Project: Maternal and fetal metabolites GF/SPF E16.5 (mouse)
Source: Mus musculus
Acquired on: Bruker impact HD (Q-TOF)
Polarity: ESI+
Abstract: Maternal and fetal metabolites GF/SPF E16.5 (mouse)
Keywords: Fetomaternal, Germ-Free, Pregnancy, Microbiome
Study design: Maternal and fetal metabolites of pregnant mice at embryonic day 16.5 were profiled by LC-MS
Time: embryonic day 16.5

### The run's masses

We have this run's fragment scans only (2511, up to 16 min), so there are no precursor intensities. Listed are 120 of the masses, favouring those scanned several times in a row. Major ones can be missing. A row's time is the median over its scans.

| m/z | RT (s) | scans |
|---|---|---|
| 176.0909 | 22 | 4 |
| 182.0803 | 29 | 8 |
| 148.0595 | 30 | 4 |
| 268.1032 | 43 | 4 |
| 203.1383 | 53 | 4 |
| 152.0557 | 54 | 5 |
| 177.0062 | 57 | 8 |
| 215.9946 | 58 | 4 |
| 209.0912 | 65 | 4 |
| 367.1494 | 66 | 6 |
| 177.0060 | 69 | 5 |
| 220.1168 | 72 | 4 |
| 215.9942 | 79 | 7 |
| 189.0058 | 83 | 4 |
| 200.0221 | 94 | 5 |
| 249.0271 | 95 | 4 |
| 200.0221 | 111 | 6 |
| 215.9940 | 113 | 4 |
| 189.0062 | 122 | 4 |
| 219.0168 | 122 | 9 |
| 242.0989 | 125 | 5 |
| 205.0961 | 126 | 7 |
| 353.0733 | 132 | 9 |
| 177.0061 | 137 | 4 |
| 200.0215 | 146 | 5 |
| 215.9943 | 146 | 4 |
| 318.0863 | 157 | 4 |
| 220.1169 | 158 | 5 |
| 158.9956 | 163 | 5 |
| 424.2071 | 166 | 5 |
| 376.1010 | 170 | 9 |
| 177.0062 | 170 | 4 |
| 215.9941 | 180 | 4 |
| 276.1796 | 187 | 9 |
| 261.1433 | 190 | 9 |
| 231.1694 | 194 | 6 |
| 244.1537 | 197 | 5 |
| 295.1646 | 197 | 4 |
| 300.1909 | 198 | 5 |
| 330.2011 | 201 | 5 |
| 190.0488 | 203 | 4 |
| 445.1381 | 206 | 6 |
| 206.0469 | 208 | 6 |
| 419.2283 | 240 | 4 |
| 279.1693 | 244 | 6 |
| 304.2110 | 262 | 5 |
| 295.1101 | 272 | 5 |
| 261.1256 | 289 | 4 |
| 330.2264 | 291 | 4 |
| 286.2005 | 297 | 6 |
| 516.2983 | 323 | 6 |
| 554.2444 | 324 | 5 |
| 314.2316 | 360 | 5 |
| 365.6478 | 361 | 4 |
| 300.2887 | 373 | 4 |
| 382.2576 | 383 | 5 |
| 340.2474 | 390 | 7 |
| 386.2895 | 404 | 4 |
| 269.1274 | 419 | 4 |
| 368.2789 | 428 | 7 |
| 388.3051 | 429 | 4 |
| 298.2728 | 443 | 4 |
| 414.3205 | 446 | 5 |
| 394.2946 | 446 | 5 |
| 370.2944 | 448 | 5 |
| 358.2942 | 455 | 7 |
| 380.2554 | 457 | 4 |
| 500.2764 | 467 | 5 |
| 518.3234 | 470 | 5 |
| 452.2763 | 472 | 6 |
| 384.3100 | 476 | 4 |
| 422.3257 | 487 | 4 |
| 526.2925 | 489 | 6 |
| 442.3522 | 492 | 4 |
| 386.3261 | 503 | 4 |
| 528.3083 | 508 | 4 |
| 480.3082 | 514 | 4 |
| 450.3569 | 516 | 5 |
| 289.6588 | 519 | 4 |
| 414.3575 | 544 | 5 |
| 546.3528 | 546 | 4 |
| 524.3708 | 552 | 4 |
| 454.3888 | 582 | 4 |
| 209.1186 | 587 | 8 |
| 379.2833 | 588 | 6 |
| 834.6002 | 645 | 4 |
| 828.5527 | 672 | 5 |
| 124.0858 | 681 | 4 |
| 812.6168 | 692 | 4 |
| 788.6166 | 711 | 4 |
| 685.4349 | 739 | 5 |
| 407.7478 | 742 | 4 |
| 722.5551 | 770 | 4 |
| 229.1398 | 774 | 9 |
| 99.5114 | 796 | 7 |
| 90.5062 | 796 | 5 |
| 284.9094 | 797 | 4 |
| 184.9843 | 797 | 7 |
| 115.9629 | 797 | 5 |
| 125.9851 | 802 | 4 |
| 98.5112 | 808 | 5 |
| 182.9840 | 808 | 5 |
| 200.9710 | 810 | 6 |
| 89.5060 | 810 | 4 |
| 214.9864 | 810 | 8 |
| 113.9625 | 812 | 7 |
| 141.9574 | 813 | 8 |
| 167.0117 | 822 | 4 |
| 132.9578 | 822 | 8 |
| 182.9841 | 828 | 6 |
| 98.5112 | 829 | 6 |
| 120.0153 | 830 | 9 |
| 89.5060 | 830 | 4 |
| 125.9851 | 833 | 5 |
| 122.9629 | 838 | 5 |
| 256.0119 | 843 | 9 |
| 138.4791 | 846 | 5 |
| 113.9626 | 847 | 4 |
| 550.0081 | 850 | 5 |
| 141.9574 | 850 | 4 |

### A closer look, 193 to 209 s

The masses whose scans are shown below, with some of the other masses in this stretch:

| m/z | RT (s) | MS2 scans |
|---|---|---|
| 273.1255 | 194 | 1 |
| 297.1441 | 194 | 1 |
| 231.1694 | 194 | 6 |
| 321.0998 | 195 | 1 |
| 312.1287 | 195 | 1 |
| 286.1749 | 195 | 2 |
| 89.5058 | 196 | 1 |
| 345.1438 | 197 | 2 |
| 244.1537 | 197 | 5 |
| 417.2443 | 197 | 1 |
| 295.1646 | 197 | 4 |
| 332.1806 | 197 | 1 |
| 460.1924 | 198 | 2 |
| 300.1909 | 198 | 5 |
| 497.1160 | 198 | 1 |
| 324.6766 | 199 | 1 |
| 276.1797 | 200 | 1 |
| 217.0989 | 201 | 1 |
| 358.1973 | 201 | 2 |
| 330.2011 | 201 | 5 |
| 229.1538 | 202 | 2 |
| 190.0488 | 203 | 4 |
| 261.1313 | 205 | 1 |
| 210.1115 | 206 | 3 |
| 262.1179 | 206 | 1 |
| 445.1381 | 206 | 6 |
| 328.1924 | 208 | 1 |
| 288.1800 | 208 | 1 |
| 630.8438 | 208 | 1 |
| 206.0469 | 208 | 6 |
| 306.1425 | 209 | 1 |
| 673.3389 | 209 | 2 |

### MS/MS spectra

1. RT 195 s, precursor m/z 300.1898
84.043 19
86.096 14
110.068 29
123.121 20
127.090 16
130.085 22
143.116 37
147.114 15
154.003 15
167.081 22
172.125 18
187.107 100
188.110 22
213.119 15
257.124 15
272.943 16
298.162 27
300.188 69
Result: Best ion formula, uncertain: C14H26N3O4+. This scan alone may not settle the call.

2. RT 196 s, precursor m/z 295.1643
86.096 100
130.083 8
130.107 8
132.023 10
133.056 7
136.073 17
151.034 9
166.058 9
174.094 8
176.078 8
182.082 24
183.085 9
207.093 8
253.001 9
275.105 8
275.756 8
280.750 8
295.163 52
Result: Tentatively H-Leu-Tyr-OH, CC(C)CC(N)C(=O)NC(Cc1ccc(O)cc1)C(=O)O or a related isomer (C15H22N2O4, [M+H]+). Likely class: Carboxylic acids and derivatives.
Structure candidates for C15H22N2O4 [M+H]+, most likely first: H-Leu-Tyr-OH, CC(C)CC(N)C(=O)NC(Cc1ccc(O)cc1)C(=O)O (0.32) | Ile-Tyr, CCC(C)C(N)C(=O)NC(Cc1ccc(O)cc1)C(=O)O (0.29) | other (0.39)
Peaks: 86.096 C5H12N+ | 136.073 C8H10NO+ (C7H13NO3 lost) | 295.163 precursor

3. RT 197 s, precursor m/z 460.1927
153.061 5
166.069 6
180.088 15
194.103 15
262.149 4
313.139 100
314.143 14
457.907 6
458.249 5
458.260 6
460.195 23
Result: [M+H]+ of C20H25N7O6: 5-methyltetrahydrofolic acid, CN1c2c(nc(N)[nH]c2=O)NCC1CNc1ccc(C(=O)NC(CCC(=O)O)C(=O)O)cc1, or an isomer much like it. Likely class: Pteridines and derivatives.
Structure candidates for C20H25N7O6 [M+H]+, most likely first: 5-methyltetrahydrofolic acid, CN1c2c(nc(N)[nH]c2=O)NCC1CNc1ccc(C(=O)NC(CCC(=O)O)C(=O)O)cc1 (0.45) | other (0.55)
Peaks: 166.069 C5H12NO5+ | 180.088 C7H10N5O+ | 194.103 C8H12N5O+ | 262.149 C9H20N5O4+ (C11H6N2O2 lost) | 460.195 precursor

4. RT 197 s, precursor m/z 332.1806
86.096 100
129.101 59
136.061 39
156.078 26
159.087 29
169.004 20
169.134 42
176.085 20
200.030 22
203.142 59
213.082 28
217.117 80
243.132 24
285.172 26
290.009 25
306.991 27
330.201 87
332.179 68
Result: Precursor loses C8H13NO5 to 129.101. By mass alone: 86.096 C5H12N+. Commonly read as 86.096 (leucine or isoleucine immonium), though other structures fit.

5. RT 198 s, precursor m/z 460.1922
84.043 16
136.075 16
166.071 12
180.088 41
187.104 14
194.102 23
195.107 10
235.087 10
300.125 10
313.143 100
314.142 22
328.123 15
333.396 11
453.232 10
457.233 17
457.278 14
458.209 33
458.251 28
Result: Tentatively 5-methyltetrahydrofolic acid, CN1c2c(nc(N)[nH]c2=O)NCC1CNc1ccc(C(=O)NC(CCC(=O)O)C(=O)O)cc1 (C20H25N7O6, [M+H]+).
Structure candidates for C20H25N7O6 [M+H]+, most likely first: 5-methyltetrahydrofolic acid, CN1c2c(nc(N)[nH]c2=O)NCC1CNc1ccc(C(=O)NC(CCC(=O)O)C(=O)O)cc1 (0.58) | Nc1nc2c(c(=O)[nH]1)NC(CCNc1ccc(C(=O)NC(CCC(=O)O)C(=O)O)cc1)CN2 (0.12) | other (0.30)
Peaks: 84.043 C4H6NO+ | 136.075 C8H10NO+ | 235.087 C15H11N2O+ | 314.142 C12H20N5O5+ (C8H6N2O lost) | 328.123 C12H18N5O6+ (C8H8N2 lost)

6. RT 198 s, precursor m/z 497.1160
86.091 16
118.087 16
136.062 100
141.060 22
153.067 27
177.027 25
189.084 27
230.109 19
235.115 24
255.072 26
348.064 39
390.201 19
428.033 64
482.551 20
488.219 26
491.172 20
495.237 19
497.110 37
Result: By mass alone: 118.087 C5H12NO2+.

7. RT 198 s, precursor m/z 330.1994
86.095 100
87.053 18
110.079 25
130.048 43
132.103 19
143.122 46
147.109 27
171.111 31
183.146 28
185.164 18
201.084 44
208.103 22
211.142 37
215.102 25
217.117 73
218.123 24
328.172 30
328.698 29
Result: By mass alone: 87.053 C3H7N2O+, 86.095 C5H12N+. Commonly read as 86.095 (leucine or isoleucine immonium), though other structures fit.

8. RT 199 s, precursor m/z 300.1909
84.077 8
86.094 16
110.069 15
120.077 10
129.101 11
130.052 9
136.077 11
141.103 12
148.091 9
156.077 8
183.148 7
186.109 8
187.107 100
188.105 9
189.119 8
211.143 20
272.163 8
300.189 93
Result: Ion C14H26N3O4+, likely [M+H]+ of C14H25N3O4; structure open. Likely class: Carboxylic acids and derivatives.
Structure candidates for C14H25N3O4 [M+H]+, most likely first: Ile-Pro-Ala, CCC(C)C(N)C(=O)N1CCCC1C(=O)NC(C)C(=O)O (0.31) | Leu-Pro-Ala, CC(C)CC(N)C(=O)N1CCCC1C(=O)NC(C)C(=O)O (0.23) | other (0.46)
Peaks: 110.069 C5H8N3+ (C9H18O4 lost) | 129.101 C6H13N2O+ (C8H13NO3 lost) | 156.077 C6H10N3O2+ (C8H16O2 lost) | 183.148 C10H19N2O+ (C4H7NO3 lost) | 187.107 C8H15N2O3+ (C6H11NO lost) | 188.105 C12H14NO+ | 211.143 C11H19N2O2+ (C3H7NO2 lost) | 300.189 precursor

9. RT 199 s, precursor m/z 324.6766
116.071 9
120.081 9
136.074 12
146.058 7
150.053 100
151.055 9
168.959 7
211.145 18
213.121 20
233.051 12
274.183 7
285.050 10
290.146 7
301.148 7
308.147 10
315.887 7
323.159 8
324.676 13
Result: By mass alone: 120.081 C8H10N+, 116.071 C5H10NO2+.

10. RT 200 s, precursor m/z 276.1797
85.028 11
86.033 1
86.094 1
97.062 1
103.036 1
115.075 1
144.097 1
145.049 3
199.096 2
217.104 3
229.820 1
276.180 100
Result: The ion is C13H26NO5+. Likely class: Fatty Acyls.
Peaks: 85.028 C4H5O2+ (C9H21NO3 lost) | 115.075 C6H11O2+ (C7H15NO3 lost) | 145.049 C6H9O4+ (C7H17NO lost) | 199.096 C10H15O4+ | 217.104 C10H17O5+ (C3H9N lost) | 276.180 precursor

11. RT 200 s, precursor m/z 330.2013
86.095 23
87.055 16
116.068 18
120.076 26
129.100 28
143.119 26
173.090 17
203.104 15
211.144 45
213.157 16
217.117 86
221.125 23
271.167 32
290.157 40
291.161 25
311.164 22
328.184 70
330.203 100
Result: By mass alone: 87.055 C3H7N2O+, 86.095 C5H12N+. Commonly read as 86.095 (leucine or isoleucine immonium), though other structures fit.

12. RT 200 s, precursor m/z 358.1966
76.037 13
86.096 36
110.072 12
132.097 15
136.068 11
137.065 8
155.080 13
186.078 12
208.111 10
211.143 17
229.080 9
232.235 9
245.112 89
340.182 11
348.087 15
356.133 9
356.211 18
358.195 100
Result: Best ion formula, uncertain: C16H28N3O6+.
Structure candidates for C16H27N3O6 [M+H]+, most likely first: Leu-Pro-Glu, CC(C)CC(N)C(=O)N1CCCC1C(=O)NC(CCC(=O)O)C(=O)O (0.15) | Ile-Pro-Glu, CCC(C)C(N)C(=O)N1CCCC1C(=O)NC(CCC(=O)O)C(=O)O (0.09) | CCC(C)C(N)C(=O)N1CCCC1C(=O)NC(C(=O)O)C(C)C(=O)O (in silico) (0.03) | other (0.73)
Peaks: 76.037 C2H6NO2+ | 86.096 C5H12N+ | 155.080 C7H11N2O2+ | 208.111 C15H14N+ | 211.143 C11H19N2O2+ (C5H9NO4 lost) | 229.080 C9H13N2O5+ (C7H15NO lost) | 245.112 C10H17N2O5+ (C6H11NO lost) | 340.182 C16H26N3O5+ (H2O lost) | 358.195 precursor

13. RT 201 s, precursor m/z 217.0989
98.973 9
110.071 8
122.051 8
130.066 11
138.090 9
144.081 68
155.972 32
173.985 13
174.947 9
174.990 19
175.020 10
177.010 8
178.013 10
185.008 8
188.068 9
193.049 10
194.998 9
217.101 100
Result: By mass alone: 144.081 C10H10N+.

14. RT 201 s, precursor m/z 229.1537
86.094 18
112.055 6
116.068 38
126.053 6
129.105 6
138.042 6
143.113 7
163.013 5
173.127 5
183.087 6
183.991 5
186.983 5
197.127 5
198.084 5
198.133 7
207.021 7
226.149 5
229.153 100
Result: The ion is C11H21N2O3+. This scan alone may not settle the call.

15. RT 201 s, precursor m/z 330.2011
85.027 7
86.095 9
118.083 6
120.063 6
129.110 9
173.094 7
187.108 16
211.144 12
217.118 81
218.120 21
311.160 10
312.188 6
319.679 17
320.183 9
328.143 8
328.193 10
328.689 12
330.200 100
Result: By mass alone: 86.095 C5H12N+. Formula candidates: C15H28N3O5+, score 0.38.

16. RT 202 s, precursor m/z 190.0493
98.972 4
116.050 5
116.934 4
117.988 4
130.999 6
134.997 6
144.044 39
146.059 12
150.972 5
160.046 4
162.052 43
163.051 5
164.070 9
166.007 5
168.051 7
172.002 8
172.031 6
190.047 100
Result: Ion C10H8NO3+, likely [M+H]+ of C10H7NO3; structure open.

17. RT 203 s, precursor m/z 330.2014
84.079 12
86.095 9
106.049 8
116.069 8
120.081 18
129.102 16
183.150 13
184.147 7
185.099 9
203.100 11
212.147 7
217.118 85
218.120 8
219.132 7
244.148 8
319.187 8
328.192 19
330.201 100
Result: By mass alone: 116.069 C5H10NO2+, 106.049 C3H8NO3+, 86.095 C5H12N+. Formula candidates: C15H28N3O5+, score 0.08.

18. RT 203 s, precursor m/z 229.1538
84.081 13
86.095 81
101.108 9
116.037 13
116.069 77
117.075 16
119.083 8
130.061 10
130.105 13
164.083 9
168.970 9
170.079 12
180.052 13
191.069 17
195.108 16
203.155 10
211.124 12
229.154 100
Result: Ion C11H21N2O3+, likely [M+H]+ of C11H20N2O3; structure open. Likely class: Carboxylic acids and derivatives.
Structure candidates for C11H20N2O3 [M+H]+, most likely first: Leucylproline, CC(C)CC(N)C(=O)N1CCCC1C(=O)O (0.16) | H-Ile-Pro-OH, CCC(C)C(N)C(=O)N1CCCC1C(=O)O (0.13) | other (0.71)
Peaks: 84.081 C5H10N+ (C6H11NO3 lost) | 86.095 C5H12N+ (C6H9NO3 lost) | 101.108 C5H13N2+ (C6H8O3 lost) | 116.069 C5H10NO2+ (C6H11NO lost) | 170.079 C8H12NO3+ (C3H9N lost) | 229.154 precursor

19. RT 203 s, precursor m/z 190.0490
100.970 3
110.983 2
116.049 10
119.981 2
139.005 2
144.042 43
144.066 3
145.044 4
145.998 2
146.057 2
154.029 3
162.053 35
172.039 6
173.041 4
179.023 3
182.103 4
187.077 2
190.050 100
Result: Ion C10H8NO3+, likely [M+H]+ of C10H7NO3; structure open. Likely class: Quinolines and derivatives. This scan alone may not settle the call.
Peaks: 116.049 C8H6N+ (C2H2O3 lost) | 144.042 C9H6NO+ (CH2O2 lost) | 162.053 C9H8NO2+ (CO lost) | 172.039 C10H6NO2+ (H2O lost) | 190.050 precursor

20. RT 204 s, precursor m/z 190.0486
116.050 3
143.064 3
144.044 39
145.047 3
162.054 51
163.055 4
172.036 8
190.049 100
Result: Ion C10H8NO3+, likely [M+H]+ of C10H7NO3; structure open. Likely class: Quinolines and derivatives. This scan alone may not settle the call.
Peaks: 116.050 C8H6N+ (C2H2O3 lost) | 144.044 C9H6NO+ (CH2O2 lost) | 162.054 C9H8NO2+ (CO lost) | 190.049 precursor

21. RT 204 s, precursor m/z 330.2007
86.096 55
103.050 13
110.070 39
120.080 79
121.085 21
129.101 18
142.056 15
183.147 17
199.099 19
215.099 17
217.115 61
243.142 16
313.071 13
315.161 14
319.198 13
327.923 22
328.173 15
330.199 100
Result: By mass alone: 120.080 C8H10N+, 86.096 C5H12N+. Commonly read as 120.080 (phenylalanine immonium), 86.096 (leucine or isoleucine immonium), though other structures fit. Formula candidates: C15H28N3O5+, score 0.15.

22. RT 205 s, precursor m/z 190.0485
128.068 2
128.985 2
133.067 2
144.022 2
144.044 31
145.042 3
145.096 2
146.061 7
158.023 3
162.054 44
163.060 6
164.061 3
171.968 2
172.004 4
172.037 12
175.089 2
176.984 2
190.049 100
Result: Ion C10H8NO3+, likely [M+H]+ of C10H7NO3; structure open. Likely class: Quinolines and derivatives.
Peaks: 144.044 C9H6NO+ (CH2O2 lost) | 162.054 C9H8NO2+ (CO lost) | 190.049 precursor

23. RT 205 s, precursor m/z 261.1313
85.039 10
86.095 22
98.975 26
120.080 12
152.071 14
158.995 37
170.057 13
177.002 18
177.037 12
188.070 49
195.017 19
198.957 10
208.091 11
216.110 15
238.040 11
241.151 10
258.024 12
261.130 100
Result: Precursor loses CH3NO to 216.110. By mass alone: 120.080 C8H10N+, 86.095 C5H12N+, 85.039 C3H5N2O+. Commonly read as 120.080 (phenylalanine immonium), 86.095 (leucine or isoleucine immonium), though other structures fit.

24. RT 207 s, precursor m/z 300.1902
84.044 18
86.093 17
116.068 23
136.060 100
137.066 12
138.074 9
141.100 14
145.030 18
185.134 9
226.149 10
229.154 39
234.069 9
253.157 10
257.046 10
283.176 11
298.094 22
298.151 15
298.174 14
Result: By mass alone: 84.044 C4H6NO+. Commonly read as 84.044 (glutamate or glutamine fragment), though other structures fit. Formula candidates: C14H26N3O4+, score 0.09.

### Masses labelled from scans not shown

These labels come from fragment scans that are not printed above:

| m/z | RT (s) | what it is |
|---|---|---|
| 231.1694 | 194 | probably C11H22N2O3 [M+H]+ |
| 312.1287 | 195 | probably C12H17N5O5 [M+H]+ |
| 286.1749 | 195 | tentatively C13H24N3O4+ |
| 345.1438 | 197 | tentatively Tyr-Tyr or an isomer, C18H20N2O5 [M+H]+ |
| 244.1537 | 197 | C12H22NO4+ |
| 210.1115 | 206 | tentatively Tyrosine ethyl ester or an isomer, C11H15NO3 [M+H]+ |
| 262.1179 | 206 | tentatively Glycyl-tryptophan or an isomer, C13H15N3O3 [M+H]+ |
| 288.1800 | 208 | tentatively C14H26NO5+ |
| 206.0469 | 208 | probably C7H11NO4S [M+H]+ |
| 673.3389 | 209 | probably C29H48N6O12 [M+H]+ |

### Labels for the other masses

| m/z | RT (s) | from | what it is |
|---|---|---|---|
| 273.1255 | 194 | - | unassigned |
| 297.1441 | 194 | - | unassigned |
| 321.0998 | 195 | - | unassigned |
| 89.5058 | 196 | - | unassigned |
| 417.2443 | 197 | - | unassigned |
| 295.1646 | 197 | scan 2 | tentatively H-Leu-Tyr-OH or an isomer, C15H22N2O4 [M+H]+ |
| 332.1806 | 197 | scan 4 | unassigned |
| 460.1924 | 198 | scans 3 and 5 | 5-methyltetrahydrofolic acid or an isomer, C20H25N7O6 [M+H]+ |
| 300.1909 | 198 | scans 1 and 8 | probably C14H25N3O4 [M+H]+ |
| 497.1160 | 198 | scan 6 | unassigned |
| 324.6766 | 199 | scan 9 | unassigned |
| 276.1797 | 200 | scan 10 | C13H26NO5+ |
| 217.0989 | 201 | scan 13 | unassigned |
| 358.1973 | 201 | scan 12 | tentatively C16H28N3O6+ |
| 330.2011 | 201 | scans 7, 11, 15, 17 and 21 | unassigned |
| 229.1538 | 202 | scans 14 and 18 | probably C11H20N2O3 [M+H]+ |
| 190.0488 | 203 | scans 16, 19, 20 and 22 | probably C10H7NO3 [M+H]+ |
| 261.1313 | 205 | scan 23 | unassigned |
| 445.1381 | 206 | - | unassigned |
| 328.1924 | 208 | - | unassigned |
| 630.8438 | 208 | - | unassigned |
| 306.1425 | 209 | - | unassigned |